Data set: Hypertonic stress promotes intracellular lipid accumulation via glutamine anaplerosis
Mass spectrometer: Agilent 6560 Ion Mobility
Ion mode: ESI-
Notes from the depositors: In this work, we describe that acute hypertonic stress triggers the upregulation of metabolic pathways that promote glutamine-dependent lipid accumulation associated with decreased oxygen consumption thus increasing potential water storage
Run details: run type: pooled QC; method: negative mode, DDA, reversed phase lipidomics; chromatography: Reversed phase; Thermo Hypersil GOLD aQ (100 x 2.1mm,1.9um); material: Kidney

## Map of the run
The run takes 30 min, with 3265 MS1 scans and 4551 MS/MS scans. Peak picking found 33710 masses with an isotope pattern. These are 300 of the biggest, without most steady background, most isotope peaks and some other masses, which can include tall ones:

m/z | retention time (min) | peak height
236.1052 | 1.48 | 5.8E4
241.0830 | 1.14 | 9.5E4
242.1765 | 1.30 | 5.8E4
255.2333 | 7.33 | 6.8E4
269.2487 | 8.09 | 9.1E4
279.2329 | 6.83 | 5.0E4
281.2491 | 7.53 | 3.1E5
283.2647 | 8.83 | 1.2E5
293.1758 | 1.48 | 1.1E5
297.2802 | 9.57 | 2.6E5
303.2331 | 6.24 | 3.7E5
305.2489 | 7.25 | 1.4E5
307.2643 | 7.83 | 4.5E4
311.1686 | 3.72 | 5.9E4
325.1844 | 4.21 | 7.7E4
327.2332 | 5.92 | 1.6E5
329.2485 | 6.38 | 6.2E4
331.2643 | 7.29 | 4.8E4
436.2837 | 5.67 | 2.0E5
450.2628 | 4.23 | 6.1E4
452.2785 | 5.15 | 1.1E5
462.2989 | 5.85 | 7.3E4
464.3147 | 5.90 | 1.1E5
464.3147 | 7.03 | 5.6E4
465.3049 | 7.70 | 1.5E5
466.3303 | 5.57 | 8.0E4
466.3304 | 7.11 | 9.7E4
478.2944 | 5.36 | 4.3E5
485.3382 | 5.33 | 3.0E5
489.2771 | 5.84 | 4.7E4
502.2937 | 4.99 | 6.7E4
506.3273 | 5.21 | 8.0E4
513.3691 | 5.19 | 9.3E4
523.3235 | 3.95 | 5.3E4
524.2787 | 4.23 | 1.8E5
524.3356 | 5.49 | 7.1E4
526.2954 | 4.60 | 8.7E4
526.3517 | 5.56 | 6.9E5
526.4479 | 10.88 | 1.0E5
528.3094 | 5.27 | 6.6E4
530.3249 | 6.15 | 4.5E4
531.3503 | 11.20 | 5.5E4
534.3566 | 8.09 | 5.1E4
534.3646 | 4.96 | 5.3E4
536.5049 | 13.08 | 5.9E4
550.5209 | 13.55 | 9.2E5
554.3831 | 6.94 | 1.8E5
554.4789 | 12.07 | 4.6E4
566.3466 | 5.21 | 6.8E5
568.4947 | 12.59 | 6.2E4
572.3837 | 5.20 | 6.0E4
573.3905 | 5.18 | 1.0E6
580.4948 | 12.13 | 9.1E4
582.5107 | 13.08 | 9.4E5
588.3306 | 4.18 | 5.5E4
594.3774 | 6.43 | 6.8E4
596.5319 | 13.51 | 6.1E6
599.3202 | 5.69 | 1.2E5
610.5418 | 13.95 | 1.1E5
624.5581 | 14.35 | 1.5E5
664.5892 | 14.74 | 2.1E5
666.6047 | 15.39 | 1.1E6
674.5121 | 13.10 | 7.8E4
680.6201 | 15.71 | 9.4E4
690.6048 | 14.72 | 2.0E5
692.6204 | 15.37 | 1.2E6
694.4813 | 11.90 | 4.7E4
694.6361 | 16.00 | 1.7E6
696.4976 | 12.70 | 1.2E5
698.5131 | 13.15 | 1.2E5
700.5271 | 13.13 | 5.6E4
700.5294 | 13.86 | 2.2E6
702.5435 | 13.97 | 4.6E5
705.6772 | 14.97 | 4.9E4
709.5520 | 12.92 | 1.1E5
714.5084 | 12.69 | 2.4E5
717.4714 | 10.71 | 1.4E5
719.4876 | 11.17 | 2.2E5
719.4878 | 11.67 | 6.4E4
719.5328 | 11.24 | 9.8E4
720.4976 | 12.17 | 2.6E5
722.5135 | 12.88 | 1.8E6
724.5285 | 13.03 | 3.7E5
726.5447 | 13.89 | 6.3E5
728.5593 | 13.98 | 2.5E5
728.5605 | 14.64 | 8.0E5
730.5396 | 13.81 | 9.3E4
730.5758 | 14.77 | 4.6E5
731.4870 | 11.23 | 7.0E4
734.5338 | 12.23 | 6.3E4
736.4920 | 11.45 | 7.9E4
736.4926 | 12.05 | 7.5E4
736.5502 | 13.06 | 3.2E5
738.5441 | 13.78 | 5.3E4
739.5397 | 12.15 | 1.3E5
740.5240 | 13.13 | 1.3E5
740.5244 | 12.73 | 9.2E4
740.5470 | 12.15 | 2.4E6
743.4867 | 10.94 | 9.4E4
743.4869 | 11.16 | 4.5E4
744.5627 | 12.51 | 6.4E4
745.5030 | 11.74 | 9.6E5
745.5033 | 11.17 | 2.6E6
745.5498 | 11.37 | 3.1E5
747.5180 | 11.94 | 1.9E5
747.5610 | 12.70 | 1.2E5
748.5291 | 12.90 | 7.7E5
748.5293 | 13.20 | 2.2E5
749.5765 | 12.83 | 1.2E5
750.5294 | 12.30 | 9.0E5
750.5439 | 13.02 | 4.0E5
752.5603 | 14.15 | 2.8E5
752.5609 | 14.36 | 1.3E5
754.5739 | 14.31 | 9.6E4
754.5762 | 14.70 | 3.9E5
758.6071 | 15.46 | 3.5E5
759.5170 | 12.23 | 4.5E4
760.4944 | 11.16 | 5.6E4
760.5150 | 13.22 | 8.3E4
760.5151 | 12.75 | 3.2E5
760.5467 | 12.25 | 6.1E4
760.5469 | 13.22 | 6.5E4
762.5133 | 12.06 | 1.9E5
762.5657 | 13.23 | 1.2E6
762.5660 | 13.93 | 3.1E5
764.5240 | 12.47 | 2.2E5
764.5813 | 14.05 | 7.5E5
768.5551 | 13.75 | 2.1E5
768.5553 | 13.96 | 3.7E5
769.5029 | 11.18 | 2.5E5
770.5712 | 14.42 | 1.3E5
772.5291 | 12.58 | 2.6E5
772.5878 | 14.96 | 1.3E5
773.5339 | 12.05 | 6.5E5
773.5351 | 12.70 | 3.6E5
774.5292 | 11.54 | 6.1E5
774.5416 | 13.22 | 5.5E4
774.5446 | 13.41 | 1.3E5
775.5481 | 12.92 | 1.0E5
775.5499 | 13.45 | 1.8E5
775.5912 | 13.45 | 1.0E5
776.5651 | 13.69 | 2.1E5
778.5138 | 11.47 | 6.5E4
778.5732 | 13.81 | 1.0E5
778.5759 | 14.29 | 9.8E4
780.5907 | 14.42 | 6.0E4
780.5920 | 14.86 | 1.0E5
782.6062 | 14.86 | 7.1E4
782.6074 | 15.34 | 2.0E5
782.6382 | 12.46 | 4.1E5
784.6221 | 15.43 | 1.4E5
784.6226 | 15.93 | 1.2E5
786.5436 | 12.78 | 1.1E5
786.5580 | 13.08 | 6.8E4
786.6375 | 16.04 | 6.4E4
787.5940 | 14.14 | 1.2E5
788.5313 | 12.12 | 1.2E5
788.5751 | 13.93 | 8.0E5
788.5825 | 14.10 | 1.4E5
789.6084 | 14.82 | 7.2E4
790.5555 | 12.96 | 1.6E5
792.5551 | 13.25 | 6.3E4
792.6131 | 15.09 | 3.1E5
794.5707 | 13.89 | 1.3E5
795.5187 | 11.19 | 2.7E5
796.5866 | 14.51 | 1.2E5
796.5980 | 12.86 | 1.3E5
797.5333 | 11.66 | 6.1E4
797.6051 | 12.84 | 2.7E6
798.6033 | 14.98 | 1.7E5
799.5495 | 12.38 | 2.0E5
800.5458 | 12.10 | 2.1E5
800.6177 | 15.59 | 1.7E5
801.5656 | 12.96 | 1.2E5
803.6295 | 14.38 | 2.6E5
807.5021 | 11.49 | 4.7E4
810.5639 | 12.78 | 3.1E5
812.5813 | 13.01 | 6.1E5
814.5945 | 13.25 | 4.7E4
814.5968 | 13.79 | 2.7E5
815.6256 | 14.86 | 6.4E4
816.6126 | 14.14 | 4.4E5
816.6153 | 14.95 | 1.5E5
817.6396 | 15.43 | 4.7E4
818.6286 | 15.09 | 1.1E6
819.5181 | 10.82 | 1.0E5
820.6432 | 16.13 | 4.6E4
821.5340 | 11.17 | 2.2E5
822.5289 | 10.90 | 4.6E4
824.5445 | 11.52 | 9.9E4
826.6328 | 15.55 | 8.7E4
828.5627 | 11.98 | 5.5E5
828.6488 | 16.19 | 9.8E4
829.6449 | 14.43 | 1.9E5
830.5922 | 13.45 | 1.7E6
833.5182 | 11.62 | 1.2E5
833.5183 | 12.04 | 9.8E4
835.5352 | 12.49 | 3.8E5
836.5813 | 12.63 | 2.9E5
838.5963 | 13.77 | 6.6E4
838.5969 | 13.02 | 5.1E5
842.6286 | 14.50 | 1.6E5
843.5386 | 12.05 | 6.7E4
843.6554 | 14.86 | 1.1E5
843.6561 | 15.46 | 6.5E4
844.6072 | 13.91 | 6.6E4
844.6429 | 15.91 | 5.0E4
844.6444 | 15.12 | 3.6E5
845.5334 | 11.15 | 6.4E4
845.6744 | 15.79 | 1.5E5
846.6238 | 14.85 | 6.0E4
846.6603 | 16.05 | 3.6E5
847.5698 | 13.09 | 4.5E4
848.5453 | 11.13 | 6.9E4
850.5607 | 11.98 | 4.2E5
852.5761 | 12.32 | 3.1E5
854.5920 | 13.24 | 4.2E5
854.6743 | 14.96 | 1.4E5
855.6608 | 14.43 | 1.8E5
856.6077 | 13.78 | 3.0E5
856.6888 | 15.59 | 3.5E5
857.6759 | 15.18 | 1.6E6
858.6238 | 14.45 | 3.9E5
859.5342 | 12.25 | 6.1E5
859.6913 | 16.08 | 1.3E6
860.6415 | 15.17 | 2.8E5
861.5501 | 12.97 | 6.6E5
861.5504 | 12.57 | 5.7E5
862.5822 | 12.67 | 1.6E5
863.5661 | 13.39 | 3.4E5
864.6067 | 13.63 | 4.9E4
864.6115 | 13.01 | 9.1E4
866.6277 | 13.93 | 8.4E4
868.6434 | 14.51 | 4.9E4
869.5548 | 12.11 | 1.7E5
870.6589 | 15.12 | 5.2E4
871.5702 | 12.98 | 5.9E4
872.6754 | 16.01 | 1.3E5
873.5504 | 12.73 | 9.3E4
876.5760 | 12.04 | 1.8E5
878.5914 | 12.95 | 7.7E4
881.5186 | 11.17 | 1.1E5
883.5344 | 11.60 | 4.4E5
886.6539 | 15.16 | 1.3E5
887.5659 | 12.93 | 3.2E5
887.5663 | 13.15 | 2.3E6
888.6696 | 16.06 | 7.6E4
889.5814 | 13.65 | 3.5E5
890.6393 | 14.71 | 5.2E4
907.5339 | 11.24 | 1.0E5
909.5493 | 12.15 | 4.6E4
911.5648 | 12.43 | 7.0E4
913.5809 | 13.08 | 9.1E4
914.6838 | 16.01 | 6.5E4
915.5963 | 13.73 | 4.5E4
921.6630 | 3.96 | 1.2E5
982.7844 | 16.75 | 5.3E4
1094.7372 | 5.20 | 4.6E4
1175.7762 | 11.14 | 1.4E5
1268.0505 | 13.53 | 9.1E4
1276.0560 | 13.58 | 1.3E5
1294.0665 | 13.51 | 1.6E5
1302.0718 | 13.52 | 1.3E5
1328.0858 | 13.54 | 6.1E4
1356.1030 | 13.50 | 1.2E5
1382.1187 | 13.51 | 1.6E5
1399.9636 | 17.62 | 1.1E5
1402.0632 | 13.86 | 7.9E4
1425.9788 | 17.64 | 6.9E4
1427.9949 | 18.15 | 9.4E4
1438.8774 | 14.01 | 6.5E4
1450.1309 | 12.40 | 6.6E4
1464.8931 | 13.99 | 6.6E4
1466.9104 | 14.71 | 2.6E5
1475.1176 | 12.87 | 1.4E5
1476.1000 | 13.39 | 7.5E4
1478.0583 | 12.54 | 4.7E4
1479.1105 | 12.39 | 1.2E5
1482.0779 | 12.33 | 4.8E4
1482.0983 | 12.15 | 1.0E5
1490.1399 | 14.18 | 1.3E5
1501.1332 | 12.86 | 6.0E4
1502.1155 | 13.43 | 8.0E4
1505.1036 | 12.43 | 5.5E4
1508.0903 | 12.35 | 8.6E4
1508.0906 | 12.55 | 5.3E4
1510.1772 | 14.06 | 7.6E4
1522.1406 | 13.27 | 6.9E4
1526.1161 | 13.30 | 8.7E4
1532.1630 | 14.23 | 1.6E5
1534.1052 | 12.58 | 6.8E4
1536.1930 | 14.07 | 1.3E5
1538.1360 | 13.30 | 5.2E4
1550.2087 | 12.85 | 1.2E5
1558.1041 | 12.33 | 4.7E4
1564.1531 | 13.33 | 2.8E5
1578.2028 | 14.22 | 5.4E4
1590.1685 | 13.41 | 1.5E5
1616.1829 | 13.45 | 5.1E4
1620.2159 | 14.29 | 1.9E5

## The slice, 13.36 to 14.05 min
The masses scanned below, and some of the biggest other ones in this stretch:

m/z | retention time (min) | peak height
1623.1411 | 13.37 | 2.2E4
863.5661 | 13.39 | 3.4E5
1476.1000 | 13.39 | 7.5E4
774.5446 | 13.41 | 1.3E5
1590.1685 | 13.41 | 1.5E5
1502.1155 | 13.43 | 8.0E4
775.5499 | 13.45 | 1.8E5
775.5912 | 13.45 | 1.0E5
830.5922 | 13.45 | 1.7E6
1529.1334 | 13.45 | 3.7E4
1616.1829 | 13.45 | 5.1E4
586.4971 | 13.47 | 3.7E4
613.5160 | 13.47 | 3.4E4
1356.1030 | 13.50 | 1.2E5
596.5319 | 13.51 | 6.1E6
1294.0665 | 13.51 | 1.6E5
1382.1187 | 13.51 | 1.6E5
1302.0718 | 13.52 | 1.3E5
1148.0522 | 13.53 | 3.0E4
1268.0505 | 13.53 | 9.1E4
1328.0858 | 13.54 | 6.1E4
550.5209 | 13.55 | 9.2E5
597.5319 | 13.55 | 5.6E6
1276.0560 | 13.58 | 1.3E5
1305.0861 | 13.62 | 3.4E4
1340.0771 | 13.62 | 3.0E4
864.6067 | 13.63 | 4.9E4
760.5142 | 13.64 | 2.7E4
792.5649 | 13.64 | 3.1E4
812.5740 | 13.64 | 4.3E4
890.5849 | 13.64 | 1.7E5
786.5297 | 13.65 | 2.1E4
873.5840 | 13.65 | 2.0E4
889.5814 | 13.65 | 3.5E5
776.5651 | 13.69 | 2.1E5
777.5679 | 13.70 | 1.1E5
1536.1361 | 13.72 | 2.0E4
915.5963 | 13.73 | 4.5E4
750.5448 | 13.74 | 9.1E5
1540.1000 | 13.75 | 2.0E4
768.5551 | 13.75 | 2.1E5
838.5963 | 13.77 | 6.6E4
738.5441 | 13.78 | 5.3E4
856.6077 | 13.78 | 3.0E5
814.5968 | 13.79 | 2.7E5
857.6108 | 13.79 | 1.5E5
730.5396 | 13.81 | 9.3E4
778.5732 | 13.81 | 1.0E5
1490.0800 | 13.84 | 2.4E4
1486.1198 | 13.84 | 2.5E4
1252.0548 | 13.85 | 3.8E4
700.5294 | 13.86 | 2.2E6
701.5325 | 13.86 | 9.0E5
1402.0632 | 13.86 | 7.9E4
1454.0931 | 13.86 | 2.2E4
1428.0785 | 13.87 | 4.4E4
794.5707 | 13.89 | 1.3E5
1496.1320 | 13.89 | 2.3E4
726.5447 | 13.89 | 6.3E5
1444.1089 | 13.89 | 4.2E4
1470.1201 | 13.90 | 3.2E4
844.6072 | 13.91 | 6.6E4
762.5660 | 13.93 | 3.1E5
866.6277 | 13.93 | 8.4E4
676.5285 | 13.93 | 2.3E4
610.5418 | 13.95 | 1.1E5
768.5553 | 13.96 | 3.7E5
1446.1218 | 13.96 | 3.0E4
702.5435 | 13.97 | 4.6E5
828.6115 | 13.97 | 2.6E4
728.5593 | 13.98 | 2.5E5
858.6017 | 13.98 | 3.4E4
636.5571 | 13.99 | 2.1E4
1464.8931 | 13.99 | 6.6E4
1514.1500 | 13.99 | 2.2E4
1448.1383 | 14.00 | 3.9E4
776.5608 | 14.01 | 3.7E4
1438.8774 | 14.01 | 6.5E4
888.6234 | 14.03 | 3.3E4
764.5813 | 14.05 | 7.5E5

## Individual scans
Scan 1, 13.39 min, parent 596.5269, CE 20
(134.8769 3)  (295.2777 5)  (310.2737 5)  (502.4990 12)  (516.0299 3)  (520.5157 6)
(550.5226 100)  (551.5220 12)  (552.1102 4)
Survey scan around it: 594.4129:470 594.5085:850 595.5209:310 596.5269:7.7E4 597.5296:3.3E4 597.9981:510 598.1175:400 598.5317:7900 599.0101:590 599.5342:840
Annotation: Best ion formula, uncertain: C36H70NO5-. This ion alone may not settle the call.

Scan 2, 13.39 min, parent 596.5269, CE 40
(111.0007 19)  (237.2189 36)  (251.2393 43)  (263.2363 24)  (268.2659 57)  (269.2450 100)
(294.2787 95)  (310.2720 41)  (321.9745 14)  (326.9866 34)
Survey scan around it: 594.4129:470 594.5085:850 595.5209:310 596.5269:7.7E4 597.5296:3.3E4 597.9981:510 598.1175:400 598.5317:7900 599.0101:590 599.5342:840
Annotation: Best ion formula, uncertain: C36H70NO5-. This ion alone may not settle the call. Much of the strong signal is not assigned to this ion.

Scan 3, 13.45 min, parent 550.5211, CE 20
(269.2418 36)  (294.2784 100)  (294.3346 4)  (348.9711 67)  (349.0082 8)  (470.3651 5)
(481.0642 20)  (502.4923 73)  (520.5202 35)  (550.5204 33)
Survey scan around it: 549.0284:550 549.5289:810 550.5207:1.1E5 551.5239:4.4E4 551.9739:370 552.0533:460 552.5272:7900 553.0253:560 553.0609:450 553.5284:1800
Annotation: A weak lead: Cer 35:1;O2, C35H69NO3, [M-H]-. Much of the strong signal is not assigned to this ion.

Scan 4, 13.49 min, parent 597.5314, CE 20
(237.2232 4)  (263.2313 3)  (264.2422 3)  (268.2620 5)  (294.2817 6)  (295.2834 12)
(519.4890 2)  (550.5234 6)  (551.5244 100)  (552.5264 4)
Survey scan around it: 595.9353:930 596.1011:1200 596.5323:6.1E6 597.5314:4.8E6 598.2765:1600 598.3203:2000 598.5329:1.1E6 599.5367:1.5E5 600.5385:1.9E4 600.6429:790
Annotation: Reads as inorganic or metal-containing ion.

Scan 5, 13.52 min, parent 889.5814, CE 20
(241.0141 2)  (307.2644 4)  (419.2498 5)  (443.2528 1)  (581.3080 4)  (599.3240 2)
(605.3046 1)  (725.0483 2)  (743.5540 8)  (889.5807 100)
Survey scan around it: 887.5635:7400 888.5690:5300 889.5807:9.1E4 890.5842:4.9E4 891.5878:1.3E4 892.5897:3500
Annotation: Composition C47H86O13P-; not identified further.

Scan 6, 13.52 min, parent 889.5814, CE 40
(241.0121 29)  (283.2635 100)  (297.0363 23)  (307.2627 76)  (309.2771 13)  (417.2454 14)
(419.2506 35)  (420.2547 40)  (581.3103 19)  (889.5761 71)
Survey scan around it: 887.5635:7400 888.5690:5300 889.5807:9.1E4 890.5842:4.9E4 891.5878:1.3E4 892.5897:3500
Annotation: Fragments are those of a phosphatidylinositol. Mass fits PI 18:0_20:2, C47H87O13P, as [M-H]-. Chain lengths come from the fragments; sn-positions and double-bond positions are open.
Peak formulas, by exact mass: 241.0121 = C6H10O8P-; 283.2635 = C18H35O2-; 297.0363 = C9H14O9P-; 307.2627 = C20H35O2-; 889.5761 = C47H86O13P- precursor

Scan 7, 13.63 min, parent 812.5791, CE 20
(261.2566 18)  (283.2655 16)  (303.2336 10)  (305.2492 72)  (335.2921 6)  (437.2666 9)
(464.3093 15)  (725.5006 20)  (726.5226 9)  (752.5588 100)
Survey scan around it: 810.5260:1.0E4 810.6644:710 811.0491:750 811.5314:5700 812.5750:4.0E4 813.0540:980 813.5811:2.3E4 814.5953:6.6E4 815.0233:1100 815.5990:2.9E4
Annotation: C45H83NO9P-; most likely C44H82NO7P as [M+HCOO]-. No structure assigned.

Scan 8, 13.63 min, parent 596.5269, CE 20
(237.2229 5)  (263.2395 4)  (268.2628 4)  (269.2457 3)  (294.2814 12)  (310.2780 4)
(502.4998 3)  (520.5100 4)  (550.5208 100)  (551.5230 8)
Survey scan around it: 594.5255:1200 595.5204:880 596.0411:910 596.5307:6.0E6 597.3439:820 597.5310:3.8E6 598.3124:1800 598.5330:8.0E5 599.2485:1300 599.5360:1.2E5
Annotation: Composition C36H70NO5-; not identified further.

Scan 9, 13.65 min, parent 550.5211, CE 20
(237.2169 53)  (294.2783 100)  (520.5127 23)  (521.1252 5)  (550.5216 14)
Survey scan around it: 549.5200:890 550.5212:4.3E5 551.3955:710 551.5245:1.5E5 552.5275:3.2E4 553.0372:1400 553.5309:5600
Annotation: Likely the lipid Cer 35:1;O2 (C35H69NO3, [M-H]-).
Peak formulas, by exact mass: 294.2783 = C19H36NO-; 550.5216 = C35H68NO3- precursor

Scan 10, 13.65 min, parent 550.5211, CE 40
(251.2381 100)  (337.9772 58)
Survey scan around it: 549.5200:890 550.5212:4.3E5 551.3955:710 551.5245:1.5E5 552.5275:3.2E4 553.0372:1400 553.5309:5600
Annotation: Likely the lipid Cer 35:1;O2 (C35H69NO3, [M-H]-). A better scan would help confirm this.
Peak formulas, by exact mass: 251.2381 = C17H31O-

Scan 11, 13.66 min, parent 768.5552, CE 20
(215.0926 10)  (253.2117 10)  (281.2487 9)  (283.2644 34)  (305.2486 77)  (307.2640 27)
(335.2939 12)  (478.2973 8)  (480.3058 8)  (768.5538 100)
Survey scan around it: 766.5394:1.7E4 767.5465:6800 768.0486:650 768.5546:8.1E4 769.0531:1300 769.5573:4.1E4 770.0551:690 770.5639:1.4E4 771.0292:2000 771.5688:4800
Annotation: C43H79NO8P-; most likely C43H80NO8P as [M-H]-. No structure assigned. Likely class: Glycerophospholipids.
Peak formulas, by exact mass: 215.0926 = C10H15O5-; 281.2487 = C18H33O2-; 305.2486 = C20H33O2-; 307.2640 = C20H35O2-; 335.2939 = C22H39O2-; 768.5538 = C43H79NO8P- precursor

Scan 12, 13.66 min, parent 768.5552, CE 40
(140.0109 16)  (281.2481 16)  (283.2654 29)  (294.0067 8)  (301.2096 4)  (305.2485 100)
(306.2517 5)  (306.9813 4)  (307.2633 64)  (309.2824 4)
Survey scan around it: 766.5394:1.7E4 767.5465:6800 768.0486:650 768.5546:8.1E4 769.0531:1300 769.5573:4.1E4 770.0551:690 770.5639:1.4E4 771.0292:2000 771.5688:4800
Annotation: Lipid: PE 18:1_20:2 (C43H80NO8P, [M-H]-).
Peak formulas, by exact mass: 140.0109 = C2H7NO4P-; 281.2481 = C18H33O2-; 305.2485 = C20H33O2-; 307.2633 = C20H35O2-

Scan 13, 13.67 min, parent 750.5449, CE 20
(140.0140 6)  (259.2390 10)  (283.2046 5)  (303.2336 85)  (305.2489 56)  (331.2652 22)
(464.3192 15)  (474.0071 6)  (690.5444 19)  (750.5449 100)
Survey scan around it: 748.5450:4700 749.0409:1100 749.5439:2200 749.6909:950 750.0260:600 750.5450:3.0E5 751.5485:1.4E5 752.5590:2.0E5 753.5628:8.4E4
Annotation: Composition C43H77NO7P-; not identified further.

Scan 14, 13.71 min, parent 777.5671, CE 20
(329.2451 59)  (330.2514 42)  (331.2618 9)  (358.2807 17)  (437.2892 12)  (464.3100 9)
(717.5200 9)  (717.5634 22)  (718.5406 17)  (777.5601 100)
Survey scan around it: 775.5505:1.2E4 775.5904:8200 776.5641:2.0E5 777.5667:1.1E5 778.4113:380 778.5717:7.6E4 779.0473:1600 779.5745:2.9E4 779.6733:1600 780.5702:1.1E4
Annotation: Best ion formula, uncertain: C42H82O10P-.

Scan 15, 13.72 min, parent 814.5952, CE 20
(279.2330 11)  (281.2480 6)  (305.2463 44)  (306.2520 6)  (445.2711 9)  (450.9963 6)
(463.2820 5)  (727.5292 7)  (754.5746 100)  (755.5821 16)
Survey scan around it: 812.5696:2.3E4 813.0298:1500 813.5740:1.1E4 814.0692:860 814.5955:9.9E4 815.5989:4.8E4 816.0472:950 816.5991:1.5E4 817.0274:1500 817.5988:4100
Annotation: Best ion formula, uncertain: C45H85NO9P-.
Peak formulas, by exact mass: 279.2330 = C18H31O2-; 281.2480 = C18H33O2-; 445.2711 = C23H42O6P-; 463.2820 = C23H44O7P-; 754.5746 = C43H81NO7P- (loss of C2H4O2); 755.5821 = C43H82NO7P-•

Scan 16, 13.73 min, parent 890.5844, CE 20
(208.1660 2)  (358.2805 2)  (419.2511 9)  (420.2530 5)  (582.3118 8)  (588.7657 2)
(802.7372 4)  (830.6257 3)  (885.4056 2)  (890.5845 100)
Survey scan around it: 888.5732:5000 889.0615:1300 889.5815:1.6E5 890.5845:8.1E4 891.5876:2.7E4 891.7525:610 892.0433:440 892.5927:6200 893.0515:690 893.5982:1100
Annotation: Composition C47H86O13P-; not identified further. What was isolated is the M+1 isotope of that ion.

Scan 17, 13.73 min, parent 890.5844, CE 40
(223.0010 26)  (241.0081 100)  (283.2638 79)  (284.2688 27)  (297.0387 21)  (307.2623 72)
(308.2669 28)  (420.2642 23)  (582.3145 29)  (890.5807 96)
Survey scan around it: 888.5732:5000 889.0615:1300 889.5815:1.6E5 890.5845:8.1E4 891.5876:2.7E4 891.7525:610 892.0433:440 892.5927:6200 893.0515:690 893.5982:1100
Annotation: Composition C47H86O13P-; not identified further. Likely class: Glycerophospholipids. What was isolated is the M+1 isotope of that ion.

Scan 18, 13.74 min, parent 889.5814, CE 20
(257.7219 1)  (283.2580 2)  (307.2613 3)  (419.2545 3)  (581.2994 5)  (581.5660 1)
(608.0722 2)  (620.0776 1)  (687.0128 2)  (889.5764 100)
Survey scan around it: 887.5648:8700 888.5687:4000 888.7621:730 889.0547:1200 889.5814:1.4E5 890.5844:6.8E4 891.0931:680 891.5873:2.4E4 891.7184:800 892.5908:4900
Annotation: Composition C47H86O13P-; not identified further.

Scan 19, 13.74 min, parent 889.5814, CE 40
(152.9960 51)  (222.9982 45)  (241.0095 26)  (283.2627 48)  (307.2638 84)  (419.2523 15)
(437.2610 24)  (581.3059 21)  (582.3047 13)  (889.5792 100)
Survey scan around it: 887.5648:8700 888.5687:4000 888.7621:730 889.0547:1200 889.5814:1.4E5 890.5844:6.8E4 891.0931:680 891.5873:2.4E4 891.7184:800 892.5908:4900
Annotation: C47H86O13P-; most likely C47H87O13P as [M-H]-. No structure assigned. Likely class: Glycerophospholipids.
Peak formulas, by exact mass: 152.9960 = C3H6O5P-; 283.2627 = C18H35O2-; 307.2638 = C20H35O2-; 581.3059 = C27H50O11P-; 889.5792 = C47H86O13P- precursor

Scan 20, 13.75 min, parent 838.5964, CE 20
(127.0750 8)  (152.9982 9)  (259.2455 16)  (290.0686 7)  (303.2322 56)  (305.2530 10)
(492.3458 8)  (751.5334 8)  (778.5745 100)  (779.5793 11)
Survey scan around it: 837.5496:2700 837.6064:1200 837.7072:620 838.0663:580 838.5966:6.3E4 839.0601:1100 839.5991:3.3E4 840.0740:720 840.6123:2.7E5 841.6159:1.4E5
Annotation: A weak lead: PE O-40:5, C45H82NO7P, [M+CH3COO]-.
Peak formulas, by exact mass: 303.2322 = C20H31O2-; 492.3458 = C25H51NO6P-; 778.5745 = C45H81NO7P- (loss of C2H4O2)

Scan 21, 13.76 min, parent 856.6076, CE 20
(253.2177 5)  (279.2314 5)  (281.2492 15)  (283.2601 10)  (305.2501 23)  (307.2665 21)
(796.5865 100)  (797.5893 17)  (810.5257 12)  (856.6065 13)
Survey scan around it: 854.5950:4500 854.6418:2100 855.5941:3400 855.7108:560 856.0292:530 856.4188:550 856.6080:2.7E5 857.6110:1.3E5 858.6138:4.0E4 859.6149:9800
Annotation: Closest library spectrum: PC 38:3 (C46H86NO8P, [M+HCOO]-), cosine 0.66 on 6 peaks; too weak to name it.

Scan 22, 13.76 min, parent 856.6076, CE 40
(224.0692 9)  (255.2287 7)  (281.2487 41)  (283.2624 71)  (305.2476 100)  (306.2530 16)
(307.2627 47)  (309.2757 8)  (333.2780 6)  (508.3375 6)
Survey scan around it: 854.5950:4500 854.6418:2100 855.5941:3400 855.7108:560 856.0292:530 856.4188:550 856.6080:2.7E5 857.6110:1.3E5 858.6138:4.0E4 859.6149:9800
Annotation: C47H87NO10P-; most likely C46H86NO8P as [M+HCOO]-. No structure assigned.
Peak formulas, by exact mass: 224.0692 = C7H15NO5P-; 281.2487 = C18H33O2-; 283.2624 = C18H35O2-; 305.2476 = C20H33O2-; 307.2627 = C20H35O2-; 333.2780 = C22H37O2-; 508.3375 = C25H51NO7P-

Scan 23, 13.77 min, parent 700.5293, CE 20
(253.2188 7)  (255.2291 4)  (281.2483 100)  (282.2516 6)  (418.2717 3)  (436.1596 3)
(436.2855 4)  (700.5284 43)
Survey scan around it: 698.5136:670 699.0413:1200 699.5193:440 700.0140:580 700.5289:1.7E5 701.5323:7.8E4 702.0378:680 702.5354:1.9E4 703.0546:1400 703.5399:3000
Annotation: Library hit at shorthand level: PE O-34:2 | C39H76NO7P | [M-H]-. Only the total of carbons and double bonds is known.
Peak formulas, by exact mass: 281.2483 = C18H33O2-; 418.2717 = C21H41NO5P-; 700.5284 = C39H75NO7P- precursor

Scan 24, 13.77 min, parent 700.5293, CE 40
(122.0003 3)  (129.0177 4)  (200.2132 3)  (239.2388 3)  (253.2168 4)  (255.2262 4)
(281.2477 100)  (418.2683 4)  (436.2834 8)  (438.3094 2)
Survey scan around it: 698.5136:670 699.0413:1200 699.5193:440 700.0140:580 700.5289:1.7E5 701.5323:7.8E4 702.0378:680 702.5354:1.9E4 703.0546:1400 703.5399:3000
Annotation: C39H75NO7P-; most likely C39H76NO7P as [M-H]-. No structure assigned. Likely class: Glycerophospholipids.
Peak formulas, by exact mass: 281.2477 = C18H33O2-; 436.2834 = C21H43NO6P-

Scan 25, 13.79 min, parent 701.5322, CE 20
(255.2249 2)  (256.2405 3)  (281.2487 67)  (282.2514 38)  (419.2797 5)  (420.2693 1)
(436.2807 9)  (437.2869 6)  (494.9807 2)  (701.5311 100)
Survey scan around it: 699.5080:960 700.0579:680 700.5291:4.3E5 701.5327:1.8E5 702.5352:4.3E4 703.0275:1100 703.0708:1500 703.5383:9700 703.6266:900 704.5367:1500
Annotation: [M-H]- of PE O-34:2, C39H76NO7P. What was isolated is the M+1 isotope of that ion.

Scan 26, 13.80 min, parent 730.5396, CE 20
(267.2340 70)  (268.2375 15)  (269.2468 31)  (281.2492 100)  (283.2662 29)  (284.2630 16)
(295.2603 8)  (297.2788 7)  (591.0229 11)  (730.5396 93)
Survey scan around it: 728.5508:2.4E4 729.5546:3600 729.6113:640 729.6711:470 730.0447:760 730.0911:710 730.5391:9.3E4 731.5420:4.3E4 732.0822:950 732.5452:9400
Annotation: Best ion formula, uncertain: C40H77NO8P-. The call may need more than this one scan.

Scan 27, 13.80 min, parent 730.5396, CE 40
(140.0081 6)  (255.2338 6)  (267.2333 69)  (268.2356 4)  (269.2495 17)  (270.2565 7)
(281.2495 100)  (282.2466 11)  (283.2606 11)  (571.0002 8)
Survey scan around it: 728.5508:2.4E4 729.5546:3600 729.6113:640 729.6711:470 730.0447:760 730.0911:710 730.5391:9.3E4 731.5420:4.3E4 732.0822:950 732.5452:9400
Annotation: phosphatidylethanolamine; PE 17:0_18:1; C40H78NO8P; [M-H]-.

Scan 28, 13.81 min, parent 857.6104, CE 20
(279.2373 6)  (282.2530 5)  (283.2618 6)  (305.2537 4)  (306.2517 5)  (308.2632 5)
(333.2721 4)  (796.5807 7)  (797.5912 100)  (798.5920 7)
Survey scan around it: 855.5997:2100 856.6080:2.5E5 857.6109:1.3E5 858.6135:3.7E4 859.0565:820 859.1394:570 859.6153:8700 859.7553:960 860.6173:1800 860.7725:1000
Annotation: [M+HCOO]- of PC 38:3, C46H86NO8P. What was isolated is the M+1 isotope of that ion.

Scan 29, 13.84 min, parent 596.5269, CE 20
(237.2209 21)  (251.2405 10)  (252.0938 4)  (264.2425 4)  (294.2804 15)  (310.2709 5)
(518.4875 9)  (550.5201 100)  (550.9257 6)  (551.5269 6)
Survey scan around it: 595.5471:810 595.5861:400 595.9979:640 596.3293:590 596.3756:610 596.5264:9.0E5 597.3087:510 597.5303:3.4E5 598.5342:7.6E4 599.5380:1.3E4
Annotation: Composition C36H70NO5-; not identified further. Likely class: Sphingolipids.
Peak formulas, by exact mass: 237.2209 = C16H29O-; 294.2804 = C19H36NO-; 550.5201 = C35H68NO3- (loss of CH2O2)

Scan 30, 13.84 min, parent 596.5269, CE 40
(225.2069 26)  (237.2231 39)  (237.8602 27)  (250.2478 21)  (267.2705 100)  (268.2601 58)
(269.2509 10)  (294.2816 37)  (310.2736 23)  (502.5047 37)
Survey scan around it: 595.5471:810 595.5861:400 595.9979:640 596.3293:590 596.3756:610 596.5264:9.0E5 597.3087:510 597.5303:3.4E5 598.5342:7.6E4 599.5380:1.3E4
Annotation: Composition C36H70NO5-; not identified further. A better scan would help confirm this.

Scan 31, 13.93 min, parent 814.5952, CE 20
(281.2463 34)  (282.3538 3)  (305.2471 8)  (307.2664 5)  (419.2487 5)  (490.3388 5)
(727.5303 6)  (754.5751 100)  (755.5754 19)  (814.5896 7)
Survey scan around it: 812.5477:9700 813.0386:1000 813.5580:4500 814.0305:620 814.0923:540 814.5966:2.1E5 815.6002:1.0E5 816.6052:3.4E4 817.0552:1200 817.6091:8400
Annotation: C45H85NO9P-; most likely C44H84NO7P as [M+HCOO]-. No structure assigned. Likely class: Glycerophospholipids.
Peak formulas, by exact mass: 305.2471 = C20H33O2-; 754.5751 = C43H81NO7P- (loss of C2H4O2); 814.5896 = C45H85NO9P- precursor

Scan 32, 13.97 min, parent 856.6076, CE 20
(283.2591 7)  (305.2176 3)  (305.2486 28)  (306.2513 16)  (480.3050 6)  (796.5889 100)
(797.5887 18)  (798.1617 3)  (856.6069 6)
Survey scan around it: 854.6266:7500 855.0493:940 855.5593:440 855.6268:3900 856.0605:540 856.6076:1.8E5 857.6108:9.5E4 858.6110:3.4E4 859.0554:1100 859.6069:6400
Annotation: C47H87NO10P-; most likely C46H86NO8P as [M+HCOO]-. No structure assigned.

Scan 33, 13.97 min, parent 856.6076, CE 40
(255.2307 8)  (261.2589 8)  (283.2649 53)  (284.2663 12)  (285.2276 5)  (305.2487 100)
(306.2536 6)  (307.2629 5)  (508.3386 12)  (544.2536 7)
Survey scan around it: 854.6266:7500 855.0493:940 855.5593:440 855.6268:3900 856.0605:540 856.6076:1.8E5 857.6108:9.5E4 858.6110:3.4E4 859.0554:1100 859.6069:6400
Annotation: C47H87NO10P-; most likely C46H86NO8P as [M+HCOO]-. No structure assigned. A better scan would help confirm this.
Peak formulas, by exact mass: 261.2589 = C19H33-; 305.2487 = C20H33O2-; 307.2629 = C20H35O2-; 508.3386 = C25H51NO7P-

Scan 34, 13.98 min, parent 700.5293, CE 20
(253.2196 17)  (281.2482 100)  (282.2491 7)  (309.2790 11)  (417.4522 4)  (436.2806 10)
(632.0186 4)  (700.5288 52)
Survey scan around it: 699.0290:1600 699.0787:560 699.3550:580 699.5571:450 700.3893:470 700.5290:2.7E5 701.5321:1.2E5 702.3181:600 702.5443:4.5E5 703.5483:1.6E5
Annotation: C39H75NO7P-; most likely C39H76NO7P as [M-H]-. No structure assigned. Likely class: Glycerophospholipids.
Peak formulas, by exact mass: 281.2482 = C18H33O2-; 309.2790 = C20H37O2-; 436.2806 = C21H43NO6P-; 700.5288 = C39H75NO7P- precursor

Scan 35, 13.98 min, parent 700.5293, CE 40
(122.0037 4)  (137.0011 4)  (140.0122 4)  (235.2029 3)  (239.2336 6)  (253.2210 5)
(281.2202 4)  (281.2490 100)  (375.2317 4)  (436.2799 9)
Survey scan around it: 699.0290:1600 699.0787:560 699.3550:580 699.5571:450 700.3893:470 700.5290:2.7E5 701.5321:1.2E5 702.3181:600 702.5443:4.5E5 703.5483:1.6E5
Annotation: Composition C39H75NO7P-; not identified further. A better scan would help confirm this.

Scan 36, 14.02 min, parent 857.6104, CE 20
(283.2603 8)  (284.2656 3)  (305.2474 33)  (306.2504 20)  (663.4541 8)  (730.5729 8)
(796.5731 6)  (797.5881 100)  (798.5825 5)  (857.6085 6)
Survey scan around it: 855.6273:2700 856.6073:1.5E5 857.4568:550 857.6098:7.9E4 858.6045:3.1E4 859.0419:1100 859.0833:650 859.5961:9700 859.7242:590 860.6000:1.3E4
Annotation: Composition C47H87NO10P-; not identified further. What was isolated is the M+1 isotope of that ion.

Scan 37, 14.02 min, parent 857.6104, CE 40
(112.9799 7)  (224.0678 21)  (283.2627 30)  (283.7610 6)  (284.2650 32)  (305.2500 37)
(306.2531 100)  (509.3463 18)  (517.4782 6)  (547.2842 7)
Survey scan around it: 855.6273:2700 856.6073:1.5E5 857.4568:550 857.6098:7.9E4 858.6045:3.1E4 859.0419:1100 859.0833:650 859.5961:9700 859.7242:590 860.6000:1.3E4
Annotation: Composition C47H87NO10P-; not identified further. What was isolated is the M+1 isotope of that ion.

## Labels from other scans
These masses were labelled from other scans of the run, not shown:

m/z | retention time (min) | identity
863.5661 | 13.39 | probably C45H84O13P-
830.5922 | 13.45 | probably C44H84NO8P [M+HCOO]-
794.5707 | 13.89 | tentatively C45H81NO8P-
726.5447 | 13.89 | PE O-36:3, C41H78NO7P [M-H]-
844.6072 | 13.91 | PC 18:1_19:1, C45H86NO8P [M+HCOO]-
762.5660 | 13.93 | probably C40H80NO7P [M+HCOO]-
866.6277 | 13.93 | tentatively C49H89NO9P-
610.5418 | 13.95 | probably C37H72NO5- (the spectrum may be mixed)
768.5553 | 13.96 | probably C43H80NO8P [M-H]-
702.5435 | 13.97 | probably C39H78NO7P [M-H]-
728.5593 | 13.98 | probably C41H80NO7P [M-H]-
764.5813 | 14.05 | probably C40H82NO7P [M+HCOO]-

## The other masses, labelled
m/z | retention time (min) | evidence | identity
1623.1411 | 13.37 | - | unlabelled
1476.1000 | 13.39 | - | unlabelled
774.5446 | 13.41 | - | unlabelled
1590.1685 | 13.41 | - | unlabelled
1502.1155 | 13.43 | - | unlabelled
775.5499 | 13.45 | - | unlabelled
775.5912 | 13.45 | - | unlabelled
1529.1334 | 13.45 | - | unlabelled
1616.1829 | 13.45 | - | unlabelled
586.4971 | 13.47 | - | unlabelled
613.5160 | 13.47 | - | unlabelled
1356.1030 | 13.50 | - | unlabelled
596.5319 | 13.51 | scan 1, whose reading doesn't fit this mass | unlabelled
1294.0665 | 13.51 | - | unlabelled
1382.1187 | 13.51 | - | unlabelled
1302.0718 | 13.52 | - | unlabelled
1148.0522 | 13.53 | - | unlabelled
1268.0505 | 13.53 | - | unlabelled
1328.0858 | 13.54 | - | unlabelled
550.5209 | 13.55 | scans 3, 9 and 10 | likely Cer 35:1;O2, C35H69NO3 [M-H]-
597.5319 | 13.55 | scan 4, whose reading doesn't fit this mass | unlabelled
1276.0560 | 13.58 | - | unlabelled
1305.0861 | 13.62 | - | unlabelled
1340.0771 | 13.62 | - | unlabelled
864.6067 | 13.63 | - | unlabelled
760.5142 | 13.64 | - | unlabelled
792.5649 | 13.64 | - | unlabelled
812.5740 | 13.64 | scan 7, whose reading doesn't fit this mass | unlabelled
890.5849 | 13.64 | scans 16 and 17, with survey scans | probably an isotope peak of 889.5814
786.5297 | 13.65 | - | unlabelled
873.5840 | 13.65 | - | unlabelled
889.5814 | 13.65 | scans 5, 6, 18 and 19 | PI 18:0_20:2, C47H87O13P [M-H]-
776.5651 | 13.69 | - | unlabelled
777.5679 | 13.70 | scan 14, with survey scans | probably an isotope peak of 776.5651, and not the ion that its scan alone suggests
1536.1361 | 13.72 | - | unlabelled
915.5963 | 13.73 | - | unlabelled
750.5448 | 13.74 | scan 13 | probably C43H77NO7P-
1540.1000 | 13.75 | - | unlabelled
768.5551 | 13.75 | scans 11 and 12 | PE 18:1_20:2, C43H80NO8P [M-H]-
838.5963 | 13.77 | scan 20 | tentatively PE O-40:5, C45H82NO7P [M+CH3COO]-
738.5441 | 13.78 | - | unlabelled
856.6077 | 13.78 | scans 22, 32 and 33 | probably C46H86NO8P [M+HCOO]-
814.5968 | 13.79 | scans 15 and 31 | probably C44H84NO7P [M+HCOO]-
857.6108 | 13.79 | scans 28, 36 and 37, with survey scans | probably an isotope peak of 856.6077
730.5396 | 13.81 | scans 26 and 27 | PE 17:0_18:1, C40H78NO8P [M-H]-
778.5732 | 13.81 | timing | probably [M-H]- of the molecule that gives 838.5963 (tentatively PE O-40:5)
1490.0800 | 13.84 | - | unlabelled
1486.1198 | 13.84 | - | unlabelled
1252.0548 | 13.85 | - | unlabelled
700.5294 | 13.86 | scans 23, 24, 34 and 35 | putatively PE O-34:2, C39H76NO7P [M-H]-
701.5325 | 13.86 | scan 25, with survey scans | probably an isotope peak of 700.5294
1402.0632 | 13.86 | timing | probably [2M-H]- of the molecule that gives 700.5294 (putatively PE O-34:2)
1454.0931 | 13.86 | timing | probably [2M-H]- of the molecule that gives 726.5447 (PE O-36:3)
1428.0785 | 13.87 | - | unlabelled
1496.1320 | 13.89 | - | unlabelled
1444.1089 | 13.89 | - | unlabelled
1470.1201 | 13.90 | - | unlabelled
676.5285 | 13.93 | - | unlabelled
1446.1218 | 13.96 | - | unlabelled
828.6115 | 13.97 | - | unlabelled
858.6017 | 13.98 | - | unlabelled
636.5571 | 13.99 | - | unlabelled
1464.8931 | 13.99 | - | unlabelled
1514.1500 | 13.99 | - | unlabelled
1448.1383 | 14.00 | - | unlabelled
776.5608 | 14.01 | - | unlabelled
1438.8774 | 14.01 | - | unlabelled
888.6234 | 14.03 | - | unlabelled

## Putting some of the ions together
- At 13.77 min, 2 masses probably come from one molecule, tentatively PE O-40:5 (C45H82NO7P): 838.5963 [M+CH3COO]- and 778.5732 [M-H]-.
- At 13.86 min, 2 masses probably come from one molecule, putatively PE O-34:2 (C39H76NO7P): 700.5294 [M-H]- and 1402.0632 [2M-H]-.
- At 13.89 min, 2 masses probably come from one molecule, PE O-36:3 (C41H78NO7P): 726.5447 [M-H]- and 1454.0931 [2M-H]-.